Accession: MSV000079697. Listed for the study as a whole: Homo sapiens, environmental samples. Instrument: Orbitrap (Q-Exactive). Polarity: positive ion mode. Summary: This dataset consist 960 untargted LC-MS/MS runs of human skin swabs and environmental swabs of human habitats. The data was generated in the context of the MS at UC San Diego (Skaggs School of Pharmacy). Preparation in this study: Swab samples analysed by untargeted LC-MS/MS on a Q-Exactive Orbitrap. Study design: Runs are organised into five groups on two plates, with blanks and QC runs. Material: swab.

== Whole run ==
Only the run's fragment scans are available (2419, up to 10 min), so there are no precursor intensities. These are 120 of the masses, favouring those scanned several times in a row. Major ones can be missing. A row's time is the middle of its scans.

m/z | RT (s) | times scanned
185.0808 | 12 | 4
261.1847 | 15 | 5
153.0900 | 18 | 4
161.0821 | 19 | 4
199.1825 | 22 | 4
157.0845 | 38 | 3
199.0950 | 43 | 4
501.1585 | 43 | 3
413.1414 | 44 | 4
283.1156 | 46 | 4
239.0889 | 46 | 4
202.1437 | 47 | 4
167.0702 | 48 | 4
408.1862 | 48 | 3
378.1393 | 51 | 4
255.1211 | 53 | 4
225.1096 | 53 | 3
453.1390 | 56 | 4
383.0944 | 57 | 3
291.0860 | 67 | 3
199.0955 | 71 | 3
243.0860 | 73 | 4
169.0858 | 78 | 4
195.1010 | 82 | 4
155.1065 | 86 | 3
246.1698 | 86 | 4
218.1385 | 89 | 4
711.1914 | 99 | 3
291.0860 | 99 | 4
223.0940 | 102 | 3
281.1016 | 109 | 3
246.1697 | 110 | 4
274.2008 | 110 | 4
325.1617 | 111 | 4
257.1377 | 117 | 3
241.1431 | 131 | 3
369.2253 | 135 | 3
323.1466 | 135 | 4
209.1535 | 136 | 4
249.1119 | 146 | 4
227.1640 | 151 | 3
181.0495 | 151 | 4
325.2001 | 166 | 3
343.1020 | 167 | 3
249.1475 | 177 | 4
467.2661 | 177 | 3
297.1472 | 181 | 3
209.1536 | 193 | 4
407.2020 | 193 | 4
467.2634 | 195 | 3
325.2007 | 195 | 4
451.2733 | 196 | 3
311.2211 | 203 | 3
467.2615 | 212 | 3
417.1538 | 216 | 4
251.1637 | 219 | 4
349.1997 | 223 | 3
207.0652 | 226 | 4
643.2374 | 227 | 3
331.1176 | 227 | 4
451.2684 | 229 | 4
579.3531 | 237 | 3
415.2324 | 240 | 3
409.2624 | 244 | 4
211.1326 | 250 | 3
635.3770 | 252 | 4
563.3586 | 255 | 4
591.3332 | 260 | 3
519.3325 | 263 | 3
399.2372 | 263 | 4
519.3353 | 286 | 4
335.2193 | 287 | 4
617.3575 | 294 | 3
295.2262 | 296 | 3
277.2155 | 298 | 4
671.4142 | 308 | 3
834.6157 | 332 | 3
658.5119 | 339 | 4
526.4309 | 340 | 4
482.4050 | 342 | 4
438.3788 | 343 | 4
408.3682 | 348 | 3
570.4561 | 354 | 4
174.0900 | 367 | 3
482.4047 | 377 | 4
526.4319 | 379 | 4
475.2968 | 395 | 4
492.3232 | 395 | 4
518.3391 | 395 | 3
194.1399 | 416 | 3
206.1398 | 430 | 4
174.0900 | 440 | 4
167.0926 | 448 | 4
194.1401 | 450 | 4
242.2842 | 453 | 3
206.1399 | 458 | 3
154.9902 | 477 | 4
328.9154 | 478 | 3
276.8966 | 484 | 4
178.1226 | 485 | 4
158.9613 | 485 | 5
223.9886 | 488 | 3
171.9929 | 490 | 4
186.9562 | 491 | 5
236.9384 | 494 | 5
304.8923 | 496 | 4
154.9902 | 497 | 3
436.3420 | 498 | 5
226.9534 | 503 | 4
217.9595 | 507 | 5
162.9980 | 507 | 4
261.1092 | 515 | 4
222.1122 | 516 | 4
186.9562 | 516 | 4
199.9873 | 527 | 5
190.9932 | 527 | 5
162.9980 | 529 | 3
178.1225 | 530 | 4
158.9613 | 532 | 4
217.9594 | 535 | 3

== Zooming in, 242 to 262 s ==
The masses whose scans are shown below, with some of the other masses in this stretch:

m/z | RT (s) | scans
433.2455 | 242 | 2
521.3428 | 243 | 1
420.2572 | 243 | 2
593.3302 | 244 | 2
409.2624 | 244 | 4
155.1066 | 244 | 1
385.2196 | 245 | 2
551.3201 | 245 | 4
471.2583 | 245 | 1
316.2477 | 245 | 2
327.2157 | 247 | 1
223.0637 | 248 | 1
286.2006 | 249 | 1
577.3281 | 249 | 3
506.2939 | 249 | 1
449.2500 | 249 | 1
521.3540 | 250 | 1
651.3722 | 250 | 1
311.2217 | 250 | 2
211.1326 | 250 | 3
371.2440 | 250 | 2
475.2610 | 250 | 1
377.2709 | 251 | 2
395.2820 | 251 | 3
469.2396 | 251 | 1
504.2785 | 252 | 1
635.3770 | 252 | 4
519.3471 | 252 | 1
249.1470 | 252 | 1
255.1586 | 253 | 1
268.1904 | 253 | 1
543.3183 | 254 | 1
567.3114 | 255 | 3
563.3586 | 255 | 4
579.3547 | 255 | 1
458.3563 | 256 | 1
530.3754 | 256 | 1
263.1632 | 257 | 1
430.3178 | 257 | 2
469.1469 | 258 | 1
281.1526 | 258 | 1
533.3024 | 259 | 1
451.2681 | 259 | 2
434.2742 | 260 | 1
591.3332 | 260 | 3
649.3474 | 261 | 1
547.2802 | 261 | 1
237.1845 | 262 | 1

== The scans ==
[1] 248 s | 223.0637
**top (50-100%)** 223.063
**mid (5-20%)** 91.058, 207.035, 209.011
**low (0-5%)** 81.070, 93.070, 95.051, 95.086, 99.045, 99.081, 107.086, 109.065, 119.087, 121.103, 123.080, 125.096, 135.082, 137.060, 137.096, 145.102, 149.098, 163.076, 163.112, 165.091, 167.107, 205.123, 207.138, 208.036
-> Fragments with one fitting formula: 109.065 C7H9O+, 107.086 C8H11+, 95.086 C7H11+, 93.070 C7H9+, 81.070 C6H9+. No formula scored well. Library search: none.

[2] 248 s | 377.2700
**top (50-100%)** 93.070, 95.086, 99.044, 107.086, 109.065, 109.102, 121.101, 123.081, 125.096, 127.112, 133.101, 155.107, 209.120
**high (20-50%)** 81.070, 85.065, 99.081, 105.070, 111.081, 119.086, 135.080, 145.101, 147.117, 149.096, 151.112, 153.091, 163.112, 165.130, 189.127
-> Tentative composition C23H37O4+. This scan alone may not settle the call.

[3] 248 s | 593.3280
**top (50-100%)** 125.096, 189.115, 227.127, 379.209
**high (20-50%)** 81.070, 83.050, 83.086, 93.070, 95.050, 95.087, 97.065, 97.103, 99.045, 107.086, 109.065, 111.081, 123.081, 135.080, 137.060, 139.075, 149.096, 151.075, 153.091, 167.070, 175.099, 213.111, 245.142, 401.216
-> Fragments with one fitting formula: 111.081 C7H11O+, 107.086 C8H11+, 97.065 C6H9O+, 95.050 C6H7O+, 83.086 C6H11+. No formula scored well. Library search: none.

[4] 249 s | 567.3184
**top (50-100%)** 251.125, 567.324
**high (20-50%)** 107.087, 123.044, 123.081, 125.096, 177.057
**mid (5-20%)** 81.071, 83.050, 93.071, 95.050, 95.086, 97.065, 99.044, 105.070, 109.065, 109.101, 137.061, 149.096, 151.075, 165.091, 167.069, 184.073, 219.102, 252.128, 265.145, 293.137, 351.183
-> Fragments with one fitting formula: 109.065 C7H9O+, 99.044 C5H7O2+, 95.086 C7H11+, 95.050 C6H7O+, 83.050 C5H7O+. No formula scored well. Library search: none.

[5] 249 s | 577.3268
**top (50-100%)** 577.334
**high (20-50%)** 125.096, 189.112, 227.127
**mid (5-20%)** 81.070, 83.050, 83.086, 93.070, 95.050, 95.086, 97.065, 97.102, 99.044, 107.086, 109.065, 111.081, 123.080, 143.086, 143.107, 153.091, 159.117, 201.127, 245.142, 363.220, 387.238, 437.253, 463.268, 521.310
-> Fragments with one fitting formula: 107.086 C8H11+, 97.102 C7H13+, 95.086 C7H11+, 95.050 C6H7O+, 81.070 C6H9+. No formula scored well. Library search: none.

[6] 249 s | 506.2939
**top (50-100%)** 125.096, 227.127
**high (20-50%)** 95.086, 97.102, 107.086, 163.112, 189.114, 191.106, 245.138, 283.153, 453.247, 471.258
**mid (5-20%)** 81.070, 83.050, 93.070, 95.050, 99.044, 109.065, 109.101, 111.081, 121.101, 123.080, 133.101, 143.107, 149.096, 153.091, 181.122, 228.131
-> Neutral losses: H2O + NH3 to 471.258. Tentative composition C24H44NO10+.

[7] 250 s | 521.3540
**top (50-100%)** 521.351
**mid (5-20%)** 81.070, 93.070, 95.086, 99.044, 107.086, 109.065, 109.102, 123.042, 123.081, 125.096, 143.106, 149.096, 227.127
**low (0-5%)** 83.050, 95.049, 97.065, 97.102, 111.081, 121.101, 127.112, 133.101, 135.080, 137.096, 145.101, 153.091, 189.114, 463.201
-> Fragments with one fitting formula: 109.102 C8H13+, 109.065 C7H9O+, 107.086 C8H11+, 99.044 C5H7O2+, 95.086 C7H11+. No formula scored well. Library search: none.

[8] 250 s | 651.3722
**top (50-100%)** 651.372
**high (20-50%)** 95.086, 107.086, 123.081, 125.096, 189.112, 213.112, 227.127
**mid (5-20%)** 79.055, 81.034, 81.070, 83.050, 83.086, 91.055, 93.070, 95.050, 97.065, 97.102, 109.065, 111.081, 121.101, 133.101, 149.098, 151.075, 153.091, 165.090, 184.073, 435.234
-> Fragments with one fitting formula: 107.086 C8H11+, 97.102 C7H13+, 95.086 C7H11+, 95.050 C6H7O+, 83.050 C5H7O+. Candidate ion formulas, none certain: C35H55O11+, score 0.54. The first would be C35H54O11 as [M+H]+. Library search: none.

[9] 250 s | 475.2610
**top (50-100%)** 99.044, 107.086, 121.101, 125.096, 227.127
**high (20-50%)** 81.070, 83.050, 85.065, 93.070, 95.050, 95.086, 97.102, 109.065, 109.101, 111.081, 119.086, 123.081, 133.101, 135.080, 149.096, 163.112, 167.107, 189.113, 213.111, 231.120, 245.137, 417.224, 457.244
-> Fragments with one fitting formula: 109.065 C7H9O+, 107.086 C8H11+, 99.044 C5H7O2+, 95.086 C7H11+, 93.070 C7H9+. Candidate ion formulas, none certain: C26H39N2O4S+, score 0.22. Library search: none.

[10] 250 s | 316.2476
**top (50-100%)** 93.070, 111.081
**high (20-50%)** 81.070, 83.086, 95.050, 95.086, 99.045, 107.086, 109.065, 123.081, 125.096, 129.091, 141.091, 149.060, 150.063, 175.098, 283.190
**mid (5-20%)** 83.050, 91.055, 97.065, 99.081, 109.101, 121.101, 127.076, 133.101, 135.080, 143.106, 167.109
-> Tentative composition C17H34NO4+.

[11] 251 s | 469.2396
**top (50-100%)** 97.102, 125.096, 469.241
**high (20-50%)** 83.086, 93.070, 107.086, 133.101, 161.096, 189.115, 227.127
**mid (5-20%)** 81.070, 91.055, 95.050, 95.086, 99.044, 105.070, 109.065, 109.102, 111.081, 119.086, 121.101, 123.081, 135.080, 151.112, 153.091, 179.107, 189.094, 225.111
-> Likely formula C22H38O9 ([M+Na]+, ion C22H38NaO9+). This scan alone may not settle the call.

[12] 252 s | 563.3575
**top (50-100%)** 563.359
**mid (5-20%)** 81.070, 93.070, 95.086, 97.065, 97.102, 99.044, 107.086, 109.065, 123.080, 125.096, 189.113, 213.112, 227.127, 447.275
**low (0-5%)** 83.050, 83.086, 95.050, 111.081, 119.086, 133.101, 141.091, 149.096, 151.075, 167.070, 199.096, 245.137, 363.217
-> Tentative composition C30H52NaO8+. This ion alone may not settle the call.

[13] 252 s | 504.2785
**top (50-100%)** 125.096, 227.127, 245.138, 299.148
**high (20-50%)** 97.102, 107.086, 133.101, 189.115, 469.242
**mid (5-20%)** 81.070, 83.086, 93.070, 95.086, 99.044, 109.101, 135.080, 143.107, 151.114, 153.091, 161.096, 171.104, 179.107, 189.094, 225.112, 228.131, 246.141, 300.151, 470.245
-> Neutral losses: H2O + NH3 to 469.242. Fragments with one fitting formula: 107.086 C8H11+, 97.102 C7H13+, 93.070 C7H9+, 83.086 C6H11+, 81.070 C6H9+. Candidate ion formulas, none certain: C28H42NO5S+, score 0.15. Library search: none.

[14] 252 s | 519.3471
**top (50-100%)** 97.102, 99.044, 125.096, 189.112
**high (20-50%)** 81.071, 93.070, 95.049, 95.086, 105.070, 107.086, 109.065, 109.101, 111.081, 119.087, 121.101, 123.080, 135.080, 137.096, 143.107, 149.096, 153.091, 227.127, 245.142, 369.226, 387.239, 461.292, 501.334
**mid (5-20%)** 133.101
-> Fragments with one fitting formula: 107.086 C8H11+, 99.044 C5H7O2+, 97.102 C7H13+, 95.086 C7H11+, 93.070 C7H9+. Candidate ion formulas, none certain: C26H51N2O6S+, score 0.30. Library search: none.

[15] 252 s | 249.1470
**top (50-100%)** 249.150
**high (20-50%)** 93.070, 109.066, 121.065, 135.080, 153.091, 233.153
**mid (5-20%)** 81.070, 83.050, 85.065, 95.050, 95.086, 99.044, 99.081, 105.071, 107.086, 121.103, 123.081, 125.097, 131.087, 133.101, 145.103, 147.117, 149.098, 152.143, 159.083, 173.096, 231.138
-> Neutral losses: H2O to 231.138. Ion formula C15H21O3+; adduct and structure open. This scan alone may not settle the call.

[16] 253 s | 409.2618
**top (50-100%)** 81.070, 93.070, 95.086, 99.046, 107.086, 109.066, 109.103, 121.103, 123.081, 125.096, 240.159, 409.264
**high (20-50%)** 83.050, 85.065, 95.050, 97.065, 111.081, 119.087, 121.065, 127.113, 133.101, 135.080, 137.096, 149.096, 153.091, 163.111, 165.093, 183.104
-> Fragments with one fitting formula: 107.086 C8H11+, 95.086 C7H11+, 95.050 C6H7O+, 93.070 C7H9+, 81.070 C6H9+. No formula scored well. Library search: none.

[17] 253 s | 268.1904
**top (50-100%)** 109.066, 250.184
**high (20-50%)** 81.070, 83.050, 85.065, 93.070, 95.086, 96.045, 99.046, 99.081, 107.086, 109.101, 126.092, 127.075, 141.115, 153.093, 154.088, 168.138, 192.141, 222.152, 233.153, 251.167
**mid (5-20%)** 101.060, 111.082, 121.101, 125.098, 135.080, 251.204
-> Neutral losses: H2O + NH3 to 233.153. Fragments with one fitting formula: 109.101 C8H13+, 99.081 C6H11O+, 95.086 C7H11+, 93.070 C7H9+, 81.070 C6H9+. No formula scored well. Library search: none.

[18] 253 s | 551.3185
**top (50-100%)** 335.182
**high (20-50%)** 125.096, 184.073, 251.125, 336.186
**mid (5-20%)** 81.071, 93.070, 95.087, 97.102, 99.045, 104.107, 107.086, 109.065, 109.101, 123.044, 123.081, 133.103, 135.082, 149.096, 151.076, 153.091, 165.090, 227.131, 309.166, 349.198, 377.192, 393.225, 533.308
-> Neutral losses: H2O to 533.308. Fragments with one fitting formula: 109.065 C7H9O+, 107.086 C8H11+, 104.107 C5H14NO+, 99.045 C5H7O2+, 93.070 C7H9+. Commonly read as 104.107 (choline), though other structures fit. No formula scored well. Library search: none.

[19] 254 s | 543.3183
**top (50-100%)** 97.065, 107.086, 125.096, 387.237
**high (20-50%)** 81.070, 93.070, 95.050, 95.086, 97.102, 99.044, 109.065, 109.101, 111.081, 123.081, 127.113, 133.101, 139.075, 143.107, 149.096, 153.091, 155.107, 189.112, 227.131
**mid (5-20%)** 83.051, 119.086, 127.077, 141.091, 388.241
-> Fragments with one fitting formula: 107.086 C8H11+, 99.044 C5H7O2+, 97.102 C7H13+, 97.065 C6H9O+, 93.070 C7H9+. Candidate ion formulas, none certain: C28H47O10+, score 0.15. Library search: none.

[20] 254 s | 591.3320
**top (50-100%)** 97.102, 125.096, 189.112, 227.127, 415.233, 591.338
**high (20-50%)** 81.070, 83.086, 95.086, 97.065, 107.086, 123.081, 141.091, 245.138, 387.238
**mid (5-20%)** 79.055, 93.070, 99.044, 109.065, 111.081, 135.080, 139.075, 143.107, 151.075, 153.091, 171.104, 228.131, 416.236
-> Fragments with one fitting formula: 107.086 C8H11+, 97.102 C7H13+, 97.065 C6H9O+, 95.086 C7H11+, 81.070 C6H9+. No formula scored well. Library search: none.

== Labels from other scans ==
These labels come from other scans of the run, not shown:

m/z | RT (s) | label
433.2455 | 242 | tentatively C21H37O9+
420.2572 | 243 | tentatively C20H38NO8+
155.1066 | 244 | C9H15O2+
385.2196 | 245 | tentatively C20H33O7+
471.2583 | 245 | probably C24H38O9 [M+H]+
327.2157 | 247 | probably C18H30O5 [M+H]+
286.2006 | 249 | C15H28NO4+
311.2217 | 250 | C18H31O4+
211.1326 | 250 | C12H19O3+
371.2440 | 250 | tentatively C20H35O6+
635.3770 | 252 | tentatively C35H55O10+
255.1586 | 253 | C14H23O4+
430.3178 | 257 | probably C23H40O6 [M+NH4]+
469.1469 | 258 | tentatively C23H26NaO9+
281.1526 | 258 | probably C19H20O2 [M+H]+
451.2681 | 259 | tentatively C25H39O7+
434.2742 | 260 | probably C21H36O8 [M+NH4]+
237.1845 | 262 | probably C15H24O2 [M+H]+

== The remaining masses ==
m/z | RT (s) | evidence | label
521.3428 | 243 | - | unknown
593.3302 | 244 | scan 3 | unknown
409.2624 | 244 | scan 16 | unknown
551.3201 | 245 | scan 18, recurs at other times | unknown (perhaps background, or a peak's tail)
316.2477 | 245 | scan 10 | tentatively C17H34NO4+
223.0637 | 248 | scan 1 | unknown
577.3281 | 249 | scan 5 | unknown
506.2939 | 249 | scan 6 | tentatively C24H44NO10+
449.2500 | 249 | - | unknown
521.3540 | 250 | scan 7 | unknown
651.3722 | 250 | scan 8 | unknown
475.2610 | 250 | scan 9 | unknown
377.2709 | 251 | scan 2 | tentatively C23H37O4+
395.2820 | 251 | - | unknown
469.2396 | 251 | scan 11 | probably C22H38O9 [M+Na]+
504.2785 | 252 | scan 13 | unknown
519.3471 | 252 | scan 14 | unknown
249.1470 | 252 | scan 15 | probably C15H21O3+
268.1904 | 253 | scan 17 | unknown
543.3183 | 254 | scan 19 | unknown
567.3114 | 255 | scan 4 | unknown
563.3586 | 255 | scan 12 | tentatively C30H52NaO8+
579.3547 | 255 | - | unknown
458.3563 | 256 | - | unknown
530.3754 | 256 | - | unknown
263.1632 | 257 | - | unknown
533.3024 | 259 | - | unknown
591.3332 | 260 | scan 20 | unknown
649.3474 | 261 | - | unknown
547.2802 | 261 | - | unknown